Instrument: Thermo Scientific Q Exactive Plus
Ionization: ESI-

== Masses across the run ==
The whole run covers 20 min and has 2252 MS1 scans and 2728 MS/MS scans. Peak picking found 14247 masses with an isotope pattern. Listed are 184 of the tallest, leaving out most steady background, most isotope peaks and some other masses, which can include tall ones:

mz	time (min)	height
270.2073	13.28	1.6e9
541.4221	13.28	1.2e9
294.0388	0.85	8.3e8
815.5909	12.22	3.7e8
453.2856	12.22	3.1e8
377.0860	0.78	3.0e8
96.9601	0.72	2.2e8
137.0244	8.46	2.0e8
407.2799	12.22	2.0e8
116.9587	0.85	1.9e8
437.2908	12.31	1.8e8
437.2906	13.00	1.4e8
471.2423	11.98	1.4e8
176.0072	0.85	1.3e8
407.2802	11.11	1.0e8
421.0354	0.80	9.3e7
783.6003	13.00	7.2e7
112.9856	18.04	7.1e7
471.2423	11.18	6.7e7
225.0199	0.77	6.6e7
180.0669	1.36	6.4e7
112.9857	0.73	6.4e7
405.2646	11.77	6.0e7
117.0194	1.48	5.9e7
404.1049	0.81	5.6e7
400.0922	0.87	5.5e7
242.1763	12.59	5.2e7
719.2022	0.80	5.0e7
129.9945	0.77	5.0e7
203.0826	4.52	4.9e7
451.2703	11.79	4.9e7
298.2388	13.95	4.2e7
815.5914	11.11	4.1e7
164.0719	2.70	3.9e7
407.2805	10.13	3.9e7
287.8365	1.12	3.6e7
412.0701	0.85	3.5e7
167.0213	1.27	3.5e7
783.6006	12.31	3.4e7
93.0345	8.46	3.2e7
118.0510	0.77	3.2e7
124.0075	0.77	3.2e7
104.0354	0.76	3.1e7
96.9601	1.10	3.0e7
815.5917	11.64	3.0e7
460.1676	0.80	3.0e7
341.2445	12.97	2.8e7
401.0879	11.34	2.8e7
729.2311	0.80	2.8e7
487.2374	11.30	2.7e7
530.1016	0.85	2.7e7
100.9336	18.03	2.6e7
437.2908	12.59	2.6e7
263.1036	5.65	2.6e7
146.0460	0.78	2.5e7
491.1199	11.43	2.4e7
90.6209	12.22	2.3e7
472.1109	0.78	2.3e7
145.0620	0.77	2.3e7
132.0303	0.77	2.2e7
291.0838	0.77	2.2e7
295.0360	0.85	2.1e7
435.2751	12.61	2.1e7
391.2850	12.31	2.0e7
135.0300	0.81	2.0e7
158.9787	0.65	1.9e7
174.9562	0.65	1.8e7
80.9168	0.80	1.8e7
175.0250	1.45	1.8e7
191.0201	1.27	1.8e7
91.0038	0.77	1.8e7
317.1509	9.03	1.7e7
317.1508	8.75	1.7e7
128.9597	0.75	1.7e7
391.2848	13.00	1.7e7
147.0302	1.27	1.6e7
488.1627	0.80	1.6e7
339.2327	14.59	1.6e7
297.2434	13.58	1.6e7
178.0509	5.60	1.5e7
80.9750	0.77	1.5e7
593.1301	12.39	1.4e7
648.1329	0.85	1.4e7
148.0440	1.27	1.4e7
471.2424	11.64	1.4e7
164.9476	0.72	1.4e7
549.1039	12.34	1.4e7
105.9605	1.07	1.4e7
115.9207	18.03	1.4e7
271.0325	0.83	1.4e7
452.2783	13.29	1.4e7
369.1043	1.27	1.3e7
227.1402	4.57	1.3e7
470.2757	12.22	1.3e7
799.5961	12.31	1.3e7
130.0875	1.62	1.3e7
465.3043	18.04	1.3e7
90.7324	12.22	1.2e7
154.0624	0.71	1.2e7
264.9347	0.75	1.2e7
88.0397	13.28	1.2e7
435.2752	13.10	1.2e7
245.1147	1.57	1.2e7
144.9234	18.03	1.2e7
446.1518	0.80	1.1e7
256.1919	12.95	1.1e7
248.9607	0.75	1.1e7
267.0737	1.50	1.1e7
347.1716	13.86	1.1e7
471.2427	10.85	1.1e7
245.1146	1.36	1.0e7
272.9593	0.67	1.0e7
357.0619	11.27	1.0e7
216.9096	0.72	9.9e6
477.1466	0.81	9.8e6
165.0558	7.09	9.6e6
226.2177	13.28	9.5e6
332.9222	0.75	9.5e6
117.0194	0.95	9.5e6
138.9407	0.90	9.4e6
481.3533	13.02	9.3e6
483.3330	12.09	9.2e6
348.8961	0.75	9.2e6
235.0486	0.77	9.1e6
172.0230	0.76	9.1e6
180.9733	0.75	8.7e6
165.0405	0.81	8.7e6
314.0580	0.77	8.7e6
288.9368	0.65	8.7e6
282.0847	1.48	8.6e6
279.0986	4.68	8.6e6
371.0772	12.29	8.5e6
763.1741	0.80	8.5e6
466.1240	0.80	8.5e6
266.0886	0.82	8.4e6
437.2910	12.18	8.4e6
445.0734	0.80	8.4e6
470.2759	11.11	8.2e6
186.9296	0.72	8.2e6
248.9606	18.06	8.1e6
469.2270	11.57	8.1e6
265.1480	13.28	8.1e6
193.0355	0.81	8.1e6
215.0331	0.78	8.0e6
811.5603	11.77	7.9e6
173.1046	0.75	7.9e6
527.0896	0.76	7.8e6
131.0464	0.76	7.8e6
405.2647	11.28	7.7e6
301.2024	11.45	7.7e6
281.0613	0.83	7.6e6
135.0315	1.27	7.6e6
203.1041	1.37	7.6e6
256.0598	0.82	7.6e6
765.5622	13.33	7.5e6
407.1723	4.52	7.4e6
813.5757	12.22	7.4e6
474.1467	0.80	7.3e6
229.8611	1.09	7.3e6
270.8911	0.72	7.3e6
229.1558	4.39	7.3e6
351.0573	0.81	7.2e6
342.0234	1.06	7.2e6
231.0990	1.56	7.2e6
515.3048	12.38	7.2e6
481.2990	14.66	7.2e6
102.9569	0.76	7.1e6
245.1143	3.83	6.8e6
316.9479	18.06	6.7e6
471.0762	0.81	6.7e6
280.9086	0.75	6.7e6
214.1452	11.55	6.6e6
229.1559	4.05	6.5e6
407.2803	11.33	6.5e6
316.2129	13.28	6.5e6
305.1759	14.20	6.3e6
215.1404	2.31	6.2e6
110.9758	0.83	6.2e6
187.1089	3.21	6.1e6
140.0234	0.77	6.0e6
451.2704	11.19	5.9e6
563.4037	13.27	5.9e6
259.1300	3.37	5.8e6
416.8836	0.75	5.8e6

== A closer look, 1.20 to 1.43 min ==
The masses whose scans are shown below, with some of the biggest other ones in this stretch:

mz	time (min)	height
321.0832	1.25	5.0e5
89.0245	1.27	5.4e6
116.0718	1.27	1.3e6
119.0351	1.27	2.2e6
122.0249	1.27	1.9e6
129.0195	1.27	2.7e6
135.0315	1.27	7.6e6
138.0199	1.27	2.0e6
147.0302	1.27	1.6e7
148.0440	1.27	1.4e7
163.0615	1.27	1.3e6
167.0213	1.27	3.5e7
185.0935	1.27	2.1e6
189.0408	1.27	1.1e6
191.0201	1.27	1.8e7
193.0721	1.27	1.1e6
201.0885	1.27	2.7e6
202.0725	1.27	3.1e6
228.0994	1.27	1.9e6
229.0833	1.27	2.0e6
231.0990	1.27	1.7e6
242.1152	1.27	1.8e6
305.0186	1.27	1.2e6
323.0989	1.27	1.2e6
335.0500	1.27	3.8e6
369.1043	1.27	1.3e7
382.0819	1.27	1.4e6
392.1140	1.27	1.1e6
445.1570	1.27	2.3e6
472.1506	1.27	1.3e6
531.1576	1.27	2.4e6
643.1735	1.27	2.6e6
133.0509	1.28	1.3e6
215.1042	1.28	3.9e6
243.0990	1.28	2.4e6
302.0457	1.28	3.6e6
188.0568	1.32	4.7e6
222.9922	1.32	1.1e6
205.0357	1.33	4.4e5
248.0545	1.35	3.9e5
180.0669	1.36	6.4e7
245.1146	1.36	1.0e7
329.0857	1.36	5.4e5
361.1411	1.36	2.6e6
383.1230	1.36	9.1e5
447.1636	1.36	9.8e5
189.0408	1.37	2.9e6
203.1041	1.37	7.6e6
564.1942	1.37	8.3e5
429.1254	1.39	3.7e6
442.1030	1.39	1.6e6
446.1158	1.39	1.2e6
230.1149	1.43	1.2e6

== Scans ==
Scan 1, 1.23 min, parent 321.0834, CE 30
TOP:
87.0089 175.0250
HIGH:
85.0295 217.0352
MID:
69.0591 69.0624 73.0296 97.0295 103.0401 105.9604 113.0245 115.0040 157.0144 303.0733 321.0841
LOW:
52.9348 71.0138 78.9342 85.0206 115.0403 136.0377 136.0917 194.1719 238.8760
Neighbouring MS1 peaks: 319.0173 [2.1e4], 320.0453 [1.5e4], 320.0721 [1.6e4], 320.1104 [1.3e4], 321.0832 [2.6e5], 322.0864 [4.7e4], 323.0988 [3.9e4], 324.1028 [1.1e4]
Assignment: Ion C12H17O10-, likely [M-H]- of C12H18O10; structure open. Estimated probability 0.97.
Ranked candidates for C12H18O10 [M-H]-: Lepidimoic acid, CC1OC(O)C(OC2OC(C(=O)O)=CC(O)C2O)C(O)C1O: 18% | CC(O)C(O)C(O)C(C=O)OC1OC(C(=O)O)=CC(O)C1O: 6% | CC(O)C1OC(O)C(OC2OC(C(=O)O)=CC(O)C2O)C1O: 6% | O=C1OC(C(O)CO)C(O)=C1OC1OC(CO)C(O)CC1O: 3% | none of these: 67%
Peak assignments: 71.0138 = C3H3O2- | 73.0296 = C3H5O2- | 85.0295 = C4H5O2- | 87.0089 = C3H3O3- | 97.0295 = C5H5O2- | 103.0401 = C4H7O3- | 113.0245 = C5H5O3- | 115.0040 = C4H3O4- | 115.0403 = C5H7O3- | 157.0144 = C6H5O5- | 175.0250 = C6H7O6- | 217.0352 = C8H9O7- | 321.0841 = C12H17O10- precursor

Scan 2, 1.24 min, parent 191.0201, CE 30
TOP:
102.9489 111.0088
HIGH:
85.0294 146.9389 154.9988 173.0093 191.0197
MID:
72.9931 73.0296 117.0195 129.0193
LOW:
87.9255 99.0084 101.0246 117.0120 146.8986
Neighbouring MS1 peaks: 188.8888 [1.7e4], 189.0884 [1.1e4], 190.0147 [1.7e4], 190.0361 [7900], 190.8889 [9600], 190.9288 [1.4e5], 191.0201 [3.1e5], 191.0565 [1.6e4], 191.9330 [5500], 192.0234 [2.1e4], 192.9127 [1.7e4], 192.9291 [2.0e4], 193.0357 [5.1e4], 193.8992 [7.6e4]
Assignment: Ion C6H7O7-, likely [M-H]- of C6H8O7; structure open. Estimated probability 0.99.
Ranked candidates for C6H8O7 [M-H]-: Citric acid, O=C(O)CC(O)(CC(=O)O)C(=O)O: 28% | Isocitric acid, O=C(O)CC(C(=O)O)C(O)C(=O)O: 14% | 2-(dioxiran-3-ylmethyl)-2-hydroxybutanedioic acid, O=C(O)CC(O)(CC1OO1)C(=O)O: 3% | none of these: 55%
Peak assignments: 72.9931 = C2HO3- | 73.0296 = C3H5O2- | 85.0294 = C4H5O2- | 99.0084 = C4H3O3- loss of C2H4O4 | 111.0088 = C5H3O3- loss of CH4O4 | 117.0195 = C4H5O4- loss of C2H2O3 | 129.0193 = C5H5O4- loss of CH2O3 | 173.0093 = C6H5O6- loss of H2O | 191.0197 = C6H7O7- precursor

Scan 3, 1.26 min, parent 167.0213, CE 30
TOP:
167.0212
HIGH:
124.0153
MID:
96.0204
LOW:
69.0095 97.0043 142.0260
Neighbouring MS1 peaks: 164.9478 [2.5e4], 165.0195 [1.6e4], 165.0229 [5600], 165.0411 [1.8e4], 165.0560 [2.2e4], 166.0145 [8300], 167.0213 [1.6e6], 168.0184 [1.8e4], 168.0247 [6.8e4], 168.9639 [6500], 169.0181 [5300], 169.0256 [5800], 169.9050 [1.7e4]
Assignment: Putatively Uric acid (C5H4N4O3, [M-H]-): O=c1[nH]c(=O)c2[nH]c(=O)[nH]c2[nH]1.
Peak assignments: 69.0095 = C2HN2O- loss of C3H2N2O2 | 96.0204 = C3H2N3O- loss of C2HNO2 | 97.0043 = C3HN2O2- loss of C2H2N2O | 124.0153 = C4H2N3O2- loss of HNCO | 167.0212 = C5H3N4O3- precursor

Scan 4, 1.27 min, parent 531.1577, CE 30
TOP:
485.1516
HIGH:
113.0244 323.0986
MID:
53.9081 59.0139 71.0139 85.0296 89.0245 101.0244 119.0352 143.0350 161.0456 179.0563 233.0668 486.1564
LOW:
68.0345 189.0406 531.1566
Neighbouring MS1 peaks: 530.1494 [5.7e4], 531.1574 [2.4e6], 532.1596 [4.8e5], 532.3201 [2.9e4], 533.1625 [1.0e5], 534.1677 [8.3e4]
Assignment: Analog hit: Melezitose | OCC1OC(OC2C(O)C(CO)OC2(CO)OC2OC(CO)C(O)C(O)C2O)C(O)C(O)C1O | [M+HCOO]- | delta -18.0106 | -H2O. Ion formula C19H31O17-. Treat the relationship as a lead only.
Peak assignments: 59.0139 = C2H3O2- | 71.0139 = C3H3O2- | 85.0296 = C4H5O2- | 89.0245 = C3H5O3- | 101.0244 = C4H5O3- | 113.0244 = C5H5O3- | 119.0352 = C4H7O4- | 143.0350 = C6H7O4- | 161.0456 = C6H9O5- | 179.0563 = C6H11O6- | 323.0986 = C12H19O10- | 485.1516 = C18H29O15- loss of CH2O2 | 531.1566 = C19H31O17- precursor

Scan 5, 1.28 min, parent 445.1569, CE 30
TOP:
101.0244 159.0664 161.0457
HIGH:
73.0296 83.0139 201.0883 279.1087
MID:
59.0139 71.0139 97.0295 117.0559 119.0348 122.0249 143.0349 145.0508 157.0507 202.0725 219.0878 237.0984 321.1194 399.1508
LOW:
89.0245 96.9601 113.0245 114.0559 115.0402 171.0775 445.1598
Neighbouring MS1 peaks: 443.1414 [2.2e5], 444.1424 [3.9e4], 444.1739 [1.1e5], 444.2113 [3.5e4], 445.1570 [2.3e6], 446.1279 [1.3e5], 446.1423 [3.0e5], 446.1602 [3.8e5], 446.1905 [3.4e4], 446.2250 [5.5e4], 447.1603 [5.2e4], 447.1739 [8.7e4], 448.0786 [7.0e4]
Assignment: The ion is C16H29O14-. Estimated probability 0.99. Likely class: Organooxygen compounds.
Peak assignments: 59.0139 = C2H3O2- | 71.0139 = C3H3O2- | 73.0296 = C3H5O2- | 83.0139 = C4H3O2- | 89.0245 = C3H5O3- | 97.0295 = C5H5O2- | 101.0244 = C4H5O3- | 113.0245 = C5H5O3- | 115.0402 = C5H7O3- | 117.0559 = C5H9O3- | 119.0348 = C4H7O4- | 143.0349 = C6H7O4- | 145.0508 = C6H9O4- | 157.0507 = C7H9O4- | 159.0664 = C7H11O4- | 161.0457 = C6H9O5- | 219.0878 = C9H15O6- | 237.0984 = C9H17O7- | 279.1087 = C11H19O8- | 321.1194 = C13H21O9- | 399.1508 = C15H27O12- loss of CH2O2 | 445.1598 = C16H29O14- precursor

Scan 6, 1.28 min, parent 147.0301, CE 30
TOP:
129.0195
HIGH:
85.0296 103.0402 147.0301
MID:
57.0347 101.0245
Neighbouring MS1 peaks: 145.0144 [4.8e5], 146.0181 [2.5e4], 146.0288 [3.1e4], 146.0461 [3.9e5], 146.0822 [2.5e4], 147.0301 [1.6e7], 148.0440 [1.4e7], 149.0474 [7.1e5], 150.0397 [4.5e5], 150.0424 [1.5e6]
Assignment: [M-H]-, C5H8O5, O=C(O)CCC(O)C(=O)O, 2-Hydroxyglutaric acid [level 2] Alternative with the same formula: 3-Hydroxyglutaric acid (O=C(O)CC(O)CC(=O)O).
Peak assignments: 57.0347 = C3H5O- loss of C2H2O4 | 85.0296 = C4H5O2- loss of CH2O3 | 101.0245 = C4H5O3- loss of CH2O2 | 103.0402 = C4H7O3- loss of CO2 | 129.0195 = C5H5O4- loss of H2O | 147.0301 = C5H7O5- precursor

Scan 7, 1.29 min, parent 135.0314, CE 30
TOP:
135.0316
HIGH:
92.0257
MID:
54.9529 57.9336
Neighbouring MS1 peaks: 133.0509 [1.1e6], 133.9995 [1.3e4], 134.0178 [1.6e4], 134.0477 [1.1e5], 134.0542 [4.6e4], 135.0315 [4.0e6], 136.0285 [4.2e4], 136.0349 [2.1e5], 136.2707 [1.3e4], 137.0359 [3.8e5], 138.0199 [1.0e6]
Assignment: The ion is C5H3N4O-. Estimated probability 1.00.
Peak assignments: 92.0257 = C4H2N3- loss of HNCO | 135.0316 = C5H3N4O- precursor

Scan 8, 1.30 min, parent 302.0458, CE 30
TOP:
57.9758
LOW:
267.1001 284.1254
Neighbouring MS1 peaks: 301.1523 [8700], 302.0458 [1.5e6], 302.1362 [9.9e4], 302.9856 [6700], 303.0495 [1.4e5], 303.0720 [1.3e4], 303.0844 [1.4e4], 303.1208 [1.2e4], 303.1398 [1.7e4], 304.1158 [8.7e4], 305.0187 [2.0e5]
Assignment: Best ion formula, uncertain: C10H12N3O6S-. Estimated probability 0.54.
Peak assignments: 57.9758 = CNS-

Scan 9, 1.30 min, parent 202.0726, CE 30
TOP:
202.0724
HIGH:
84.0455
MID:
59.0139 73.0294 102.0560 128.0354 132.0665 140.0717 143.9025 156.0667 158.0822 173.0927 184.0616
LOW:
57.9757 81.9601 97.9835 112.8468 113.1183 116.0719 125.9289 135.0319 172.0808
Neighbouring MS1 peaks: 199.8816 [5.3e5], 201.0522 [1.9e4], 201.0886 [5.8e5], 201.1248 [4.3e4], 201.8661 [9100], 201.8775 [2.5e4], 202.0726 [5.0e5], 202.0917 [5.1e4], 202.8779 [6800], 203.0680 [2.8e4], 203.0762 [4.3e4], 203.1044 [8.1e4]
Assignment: The ion is C8H12NO5-. Estimated probability 0.99.
Peak assignments: 59.0139 = C2H3O2- | 73.0294 = C3H5O2- | 84.0455 = C4H6NO- | 102.0560 = C4H8NO2- | 116.0719 = C5H10NO2- loss of C3H2O3 | 128.0354 = C5H6NO3- loss of C3H6O2 | 132.0665 = C5H10NO3- loss of C3H2O2 | 135.0319 = C7H5NO2-• | 140.0717 = C7H10NO2- loss of CH2O3 | 156.0667 = C7H10NO3- loss of CH2O2 | 158.0822 = C7H12NO3- loss of CO2 | 184.0616 = C8H10NO4- loss of H2O | 202.0724 = C8H12NO5- precursor

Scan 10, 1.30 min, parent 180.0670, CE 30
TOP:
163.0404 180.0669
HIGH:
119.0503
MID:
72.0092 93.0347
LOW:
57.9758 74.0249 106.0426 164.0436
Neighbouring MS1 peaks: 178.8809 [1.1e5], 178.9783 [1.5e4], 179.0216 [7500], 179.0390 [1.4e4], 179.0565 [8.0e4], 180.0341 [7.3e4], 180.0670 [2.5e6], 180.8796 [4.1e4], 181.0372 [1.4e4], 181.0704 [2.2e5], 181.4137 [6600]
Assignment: C9H11NO3, seen as [M-H]-. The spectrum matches Tyrosine, NC(Cc1ccc(O)cc1)C(=O)O (MSI level 2).
Peak assignments: 72.0092 = C2H2NO2- | 74.0249 = C2H4NO2- glycinate | 93.0347 = C6H5O- from *c1ccc(O)cc1 | 119.0503 = C8H7O- loss of CH3NO2 | 163.0404 = C9H7O3- loss of NH3 | 180.0669 = C9H10NO3- precursor

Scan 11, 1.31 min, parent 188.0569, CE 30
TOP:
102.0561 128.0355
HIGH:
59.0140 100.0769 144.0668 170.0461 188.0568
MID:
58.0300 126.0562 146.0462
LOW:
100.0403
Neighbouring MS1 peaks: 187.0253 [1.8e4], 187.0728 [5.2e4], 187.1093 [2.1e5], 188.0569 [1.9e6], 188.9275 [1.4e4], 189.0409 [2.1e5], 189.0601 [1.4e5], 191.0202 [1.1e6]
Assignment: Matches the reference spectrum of N-acetyl-dl-glutamic acid. Formula C7H11NO5, ion [M-H]-, structure CC(=O)NC(CCC(=O)O)C(=O)O.
Peak assignments: 58.0300 = C2H4NO- | 59.0140 = C2H3O2- acetate or sugar cross-ring ion | 100.0403 = C4H6NO2- loss of C3H4O3 | 100.0769 = C5H10NO- loss of C2O4 | 102.0561 = C4H8NO2- loss of C3H2O3 | 126.0562 = C6H8NO2- loss of CH2O3 | 128.0355 = C5H6NO3- from *CC(NC(C)=O)C(=O)O | 144.0668 = C6H10NO3- loss of CO2 | 146.0462 = C5H8NO4- loss of C2H2O | 170.0461 = C7H8NO4- loss of H2O | 188.0568 = C7H10NO5- precursor

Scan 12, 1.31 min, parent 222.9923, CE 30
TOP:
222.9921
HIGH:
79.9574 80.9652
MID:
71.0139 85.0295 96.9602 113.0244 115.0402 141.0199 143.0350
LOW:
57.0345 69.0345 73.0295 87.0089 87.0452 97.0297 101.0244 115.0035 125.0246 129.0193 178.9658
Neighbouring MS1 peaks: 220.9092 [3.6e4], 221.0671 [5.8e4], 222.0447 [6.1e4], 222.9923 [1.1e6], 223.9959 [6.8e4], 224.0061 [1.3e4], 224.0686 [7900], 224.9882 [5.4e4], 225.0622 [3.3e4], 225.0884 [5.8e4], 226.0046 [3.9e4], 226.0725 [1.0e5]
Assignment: Ion C6H7O7S-, likely [M-H]- of C6H8O7S; structure open. Estimated probability 0.99.
Peak assignments: 57.0345 = C3H5O- | 69.0345 = C4H5O- | 71.0139 = C3H3O2- | 73.0295 = C3H5O2- | 80.9652 = HO3S- | 85.0295 = C4H5O2- | 87.0452 = C4H7O2- | 96.9602 = HO4S- | 97.0297 = C5H5O2- | 113.0244 = C5H5O3- | 115.0035 = C4H3O4- | 115.0402 = C5H7O3- | 125.0246 = C6H5O3- loss of H2O4S | 129.0193 = C5H5O4- loss of CH2O3S | 141.0199 = C6H5O4- loss of H2O3S | 143.0350 = C6H7O4- loss of SO3 | 178.9658 = C4H3O6S- loss of C2H4O | 222.9921 = C6H7O7S- precursor

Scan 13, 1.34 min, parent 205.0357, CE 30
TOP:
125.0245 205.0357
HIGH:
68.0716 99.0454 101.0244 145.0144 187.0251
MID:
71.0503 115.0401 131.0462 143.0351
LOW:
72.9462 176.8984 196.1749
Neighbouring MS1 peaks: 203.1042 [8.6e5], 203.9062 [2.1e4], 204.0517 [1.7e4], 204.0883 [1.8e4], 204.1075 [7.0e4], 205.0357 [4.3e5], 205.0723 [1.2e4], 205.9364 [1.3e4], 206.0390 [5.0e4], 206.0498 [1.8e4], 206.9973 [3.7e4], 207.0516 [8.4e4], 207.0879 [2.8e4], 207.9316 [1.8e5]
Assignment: The ion is C7H9O7-. Estimated probability 1.00.
Peak assignments: 71.0503 = C4H7O- | 99.0454 = C5H7O2- | 101.0244 = C4H5O3- | 115.0401 = C5H7O3- loss of C2H2O4 | 125.0245 = C6H5O3- loss of CH4O4 | 143.0351 = C6H7O4- loss of CH2O3 | 145.0144 = C5H5O5- loss of C2H4O2 | 187.0251 = C7H7O6- loss of H2O | 205.0357 = C7H9O7- precursor

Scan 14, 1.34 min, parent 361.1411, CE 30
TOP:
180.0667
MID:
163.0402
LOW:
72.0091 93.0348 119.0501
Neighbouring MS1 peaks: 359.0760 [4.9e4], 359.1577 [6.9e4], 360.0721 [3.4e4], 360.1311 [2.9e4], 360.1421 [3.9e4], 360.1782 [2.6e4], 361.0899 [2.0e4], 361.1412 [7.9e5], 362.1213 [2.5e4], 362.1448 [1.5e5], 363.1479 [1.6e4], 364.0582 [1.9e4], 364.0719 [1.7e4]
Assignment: Appears at about the same time as scan 10, and the two masses fit one molecule, C9H11NO3, as [M-H]- there and [2M-H]- here. That would make the ion C18H21N2O6-.
Peak assignments: 119.0501 = C8H7O- | 163.0402 = C9H7O3- | 180.0667 = C9H10NO3-

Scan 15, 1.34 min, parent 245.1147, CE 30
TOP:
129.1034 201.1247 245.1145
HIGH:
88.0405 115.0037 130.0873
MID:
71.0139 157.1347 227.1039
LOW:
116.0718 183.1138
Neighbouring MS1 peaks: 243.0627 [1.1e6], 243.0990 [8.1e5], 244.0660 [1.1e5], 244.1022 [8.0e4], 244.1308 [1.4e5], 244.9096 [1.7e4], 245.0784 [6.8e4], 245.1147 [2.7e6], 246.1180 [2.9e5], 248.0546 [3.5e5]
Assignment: The ion is C10H17N2O5-. Estimated probability 1.00.
Peak assignments: 71.0139 = C3H3O2- | 88.0405 = C3H6NO2- | 115.0037 = C4H3O4- | 129.1034 = C6H13N2O- | 130.0873 = C6H12NO2- | 157.1347 = C8H17N2O- loss of C2O4 | 183.1138 = C9H15N2O2- loss of CH2O3 | 201.1247 = C9H17N2O3- loss of CO2 | 227.1039 = C10H15N2O4- loss of H2O | 245.1145 = C10H17N2O5- precursor

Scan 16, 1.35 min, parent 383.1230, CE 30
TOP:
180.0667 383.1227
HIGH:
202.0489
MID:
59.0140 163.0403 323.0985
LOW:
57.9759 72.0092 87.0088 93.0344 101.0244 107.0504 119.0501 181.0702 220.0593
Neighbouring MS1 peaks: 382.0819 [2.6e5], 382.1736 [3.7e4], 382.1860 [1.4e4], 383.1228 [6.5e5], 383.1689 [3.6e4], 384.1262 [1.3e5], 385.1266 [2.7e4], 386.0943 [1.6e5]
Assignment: Elutes with scan 10, and together they fit one molecule, C9H11NO3, as [M-H]- there and [2M+Na-2H]- here. That would make the ion C18H20N2NaO6-.
Peak assignments: 59.0140 = C2H3O2- | 87.0088 = C3H3O3- | 93.0344 = C6H5O- | 101.0244 = C4H5O3- | 119.0501 = C8H7O- | 163.0403 = C9H7O3- | 180.0667 = C9H10NO3- | 202.0489 = C9H9NNaO3- | 220.0593 = C9H11NNaO4- | 383.1227 = C18H20N2NaO6- precursor

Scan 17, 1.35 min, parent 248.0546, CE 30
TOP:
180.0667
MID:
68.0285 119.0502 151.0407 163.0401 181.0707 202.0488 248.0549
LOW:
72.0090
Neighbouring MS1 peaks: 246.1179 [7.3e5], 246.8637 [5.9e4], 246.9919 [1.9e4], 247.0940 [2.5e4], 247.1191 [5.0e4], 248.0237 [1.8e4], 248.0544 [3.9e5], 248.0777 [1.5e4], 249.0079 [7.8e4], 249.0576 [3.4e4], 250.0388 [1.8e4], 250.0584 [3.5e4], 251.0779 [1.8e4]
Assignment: Appears at about the same time as scan 10, and together they fit one molecule, C9H11NO3, as [M-H]- there and [M-H+HCOONa]- here. That would make the ion C10H11NNaO5-.
Peak assignments: 119.0502 = C8H7O- | 151.0407 = C8H7O3- loss of C2H4NNaO2 | 163.0401 = C9H7O3- loss of CH4NNaO2 | 180.0667 = C9H10NO3- loss of CHNaO2 | 202.0488 = C9H9NNaO3- loss of CH2O2 | 248.0549 = C10H11NNaO5- precursor

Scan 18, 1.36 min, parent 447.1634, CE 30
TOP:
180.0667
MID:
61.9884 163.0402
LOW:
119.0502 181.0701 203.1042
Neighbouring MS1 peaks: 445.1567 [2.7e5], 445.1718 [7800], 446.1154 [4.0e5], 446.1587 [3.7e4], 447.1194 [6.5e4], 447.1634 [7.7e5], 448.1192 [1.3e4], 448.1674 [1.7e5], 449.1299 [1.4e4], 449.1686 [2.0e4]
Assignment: Best ion formula, uncertain: C16H29O14-. The selected precursor is its M+2 isotope peak.

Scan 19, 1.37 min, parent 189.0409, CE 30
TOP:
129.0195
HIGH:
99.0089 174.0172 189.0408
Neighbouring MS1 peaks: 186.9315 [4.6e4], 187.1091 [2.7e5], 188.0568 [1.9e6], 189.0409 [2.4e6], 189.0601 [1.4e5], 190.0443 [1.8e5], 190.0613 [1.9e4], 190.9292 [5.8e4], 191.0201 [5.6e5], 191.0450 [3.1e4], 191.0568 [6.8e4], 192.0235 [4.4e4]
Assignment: The ion is C7H9O6-. Estimated probability 1.00.
Peak assignments: 99.0089 = C4H3O3- loss of C3H6O3 | 129.0195 = C5H5O4- loss of C2H4O2 | 174.0172 = C6H6O6-• | 189.0408 = C7H9O6- precursor

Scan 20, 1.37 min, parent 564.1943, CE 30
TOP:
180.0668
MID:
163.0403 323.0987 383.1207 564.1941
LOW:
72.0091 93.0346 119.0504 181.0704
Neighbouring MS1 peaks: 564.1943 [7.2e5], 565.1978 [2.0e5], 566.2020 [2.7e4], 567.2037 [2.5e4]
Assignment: The ion is best explained as C23H34NO15-.
Peak assignments: 119.0504 = C8H7O- | 163.0403 = C9H7O3- | 180.0668 = C9H10NO3- | 323.0987 = C12H19O10- | 383.1207 = C14H23O12- | 564.1941 = C23H34NO15- precursor

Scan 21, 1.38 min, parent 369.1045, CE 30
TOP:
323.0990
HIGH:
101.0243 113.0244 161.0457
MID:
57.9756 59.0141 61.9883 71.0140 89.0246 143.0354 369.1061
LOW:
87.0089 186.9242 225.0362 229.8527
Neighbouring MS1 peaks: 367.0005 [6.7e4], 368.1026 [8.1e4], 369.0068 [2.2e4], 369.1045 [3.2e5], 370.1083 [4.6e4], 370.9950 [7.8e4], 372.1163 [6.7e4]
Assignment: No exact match. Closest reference: Trehalose, OCC1OC(OC2OC(CO)C(O)C(O)C2O)C(O)C(O)C1O ([M+HCOO]- 387.1144), shifted by -18.0106 (-H2O). That gives C13H21O12-. Treat the relationship as a lead only.
Peak assignments: 59.0141 = C2H3O2- | 71.0140 = C3H3O2- | 87.0089 = C3H3O3- | 89.0246 = C3H5O3- | 101.0243 = C4H5O3- | 113.0244 = C5H5O3- | 143.0354 = C6H7O4- | 161.0457 = C6H9O5- | 323.0990 = C12H19O10- loss of CH2O2 | 369.1061 = C13H21O12- precursor

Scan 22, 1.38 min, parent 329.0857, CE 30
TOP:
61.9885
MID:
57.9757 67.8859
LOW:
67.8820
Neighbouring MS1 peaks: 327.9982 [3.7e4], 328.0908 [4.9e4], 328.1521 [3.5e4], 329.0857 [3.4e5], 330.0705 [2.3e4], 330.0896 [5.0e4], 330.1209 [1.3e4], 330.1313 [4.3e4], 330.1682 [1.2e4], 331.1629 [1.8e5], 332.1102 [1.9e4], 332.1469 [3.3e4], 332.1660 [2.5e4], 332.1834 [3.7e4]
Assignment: Unknown.

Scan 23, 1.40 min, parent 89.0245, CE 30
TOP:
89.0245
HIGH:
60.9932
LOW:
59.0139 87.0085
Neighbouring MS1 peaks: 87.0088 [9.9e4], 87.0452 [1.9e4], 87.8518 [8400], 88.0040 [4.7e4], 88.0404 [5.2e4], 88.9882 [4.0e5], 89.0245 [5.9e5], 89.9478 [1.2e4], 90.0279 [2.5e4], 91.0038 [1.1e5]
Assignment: The ion is C3H5O3-. Possibly formed in the source. Estimated probability 1.00.
Peak assignments: 59.0139 = C2H3O2- loss of CH2O | 60.9932 = CHO3- loss of C2H4 | 89.0245 = C3H5O3- precursor

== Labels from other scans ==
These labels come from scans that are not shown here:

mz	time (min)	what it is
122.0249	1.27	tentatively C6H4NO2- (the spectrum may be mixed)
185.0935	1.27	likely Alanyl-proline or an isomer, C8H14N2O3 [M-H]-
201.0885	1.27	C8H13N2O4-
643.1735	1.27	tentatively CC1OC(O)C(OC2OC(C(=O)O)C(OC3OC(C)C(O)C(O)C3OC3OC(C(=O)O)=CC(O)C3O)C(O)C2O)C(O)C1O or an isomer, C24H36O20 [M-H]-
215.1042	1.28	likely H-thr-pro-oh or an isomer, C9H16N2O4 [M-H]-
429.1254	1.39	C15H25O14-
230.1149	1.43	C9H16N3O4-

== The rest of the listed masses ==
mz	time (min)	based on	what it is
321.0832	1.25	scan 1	probably C12H18O10 [M-H]-
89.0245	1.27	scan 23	C3H5O3-
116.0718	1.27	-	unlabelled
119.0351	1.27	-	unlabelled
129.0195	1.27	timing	probably [M-H-H2O]- of the molecule that gives 147.0302 (putatively 2-Hydroxyglutaric acid or an isomer)
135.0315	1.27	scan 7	C5H3N4O-
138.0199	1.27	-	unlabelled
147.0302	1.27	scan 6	putatively 2-Hydroxyglutaric acid or an isomer, C5H8O5 [M-H]-
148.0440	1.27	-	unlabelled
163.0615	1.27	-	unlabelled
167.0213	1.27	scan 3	putatively Uric acid, C5H4N4O3 [M-H]-
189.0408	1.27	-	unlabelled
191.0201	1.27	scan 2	probably C6H8O7 [M-H]-
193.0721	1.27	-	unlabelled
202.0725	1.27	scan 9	C8H12NO5-
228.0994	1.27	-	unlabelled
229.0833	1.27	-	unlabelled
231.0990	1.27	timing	probably [M+HCOO]- of the molecule that gives 185.0935 (likely Alanyl-proline or an isomer)
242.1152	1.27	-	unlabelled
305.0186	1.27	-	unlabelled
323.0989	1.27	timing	probably an in-source fragment of the molecule that gives 369.1043 (C13H21O12-)
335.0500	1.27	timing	probably [2M-H]- of the molecule that gives 167.0213 (putatively Uric acid)
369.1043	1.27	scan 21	C13H21O12-
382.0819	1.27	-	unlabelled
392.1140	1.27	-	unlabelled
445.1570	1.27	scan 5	C16H29O14-
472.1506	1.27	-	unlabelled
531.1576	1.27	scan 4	C19H31O17-
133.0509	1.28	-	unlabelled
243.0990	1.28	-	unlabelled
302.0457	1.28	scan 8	tentatively C10H12N3O6S-
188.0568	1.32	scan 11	putatively N-acetyl-dl-glutamic acid, C7H11NO5 [M-H]-
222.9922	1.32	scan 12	probably C6H8O7S [M-H]-
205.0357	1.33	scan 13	C7H9O7-
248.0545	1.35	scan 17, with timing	probably [M-H+HCOONa]- of the molecule that gives 180.0669 (putatively Tyrosine)
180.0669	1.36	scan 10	putatively Tyrosine, C9H11NO3 [M-H]-
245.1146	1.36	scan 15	C10H17N2O5-
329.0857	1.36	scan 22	unlabelled
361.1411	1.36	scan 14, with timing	probably [2M-H]- of the molecule that gives 180.0669 (putatively Tyrosine)
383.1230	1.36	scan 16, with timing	probably [2M+Na-2H]- of the molecule that gives 180.0669 (putatively Tyrosine)
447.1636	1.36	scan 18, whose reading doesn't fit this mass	unlabelled
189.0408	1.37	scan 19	C7H9O6-
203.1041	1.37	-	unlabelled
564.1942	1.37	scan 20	C23H34NO15-
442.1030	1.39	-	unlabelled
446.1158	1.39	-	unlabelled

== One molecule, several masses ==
- At 1.27 min, 2 masses probably come from one molecule, putatively Uric acid (C5H4N4O3): 167.0213 [M-H]- and 335.0500 [2M-H]-.
- At 1.27 min, 2 masses probably come from one molecule, putatively 2-Hydroxyglutaric acid or an isomer (C5H8O5): 147.0302 [M-H]- and 129.0195 [M-H-H2O]-.
- At 1.27 min, 2 masses probably come from one molecule, likely Alanyl-proline or an isomer (C8H14N2O3): 185.0935 [M-H]- and 231.0990 [M+HCOO]-.
- At 1.36 min, 4 masses probably come from one molecule, putatively Tyrosine (C9H11NO3): 180.0669 [M-H]-, 248.0545 [M-H+HCOONa]-, 361.1411 [2M-H]- and 383.1230 [2M+Na-2H]-.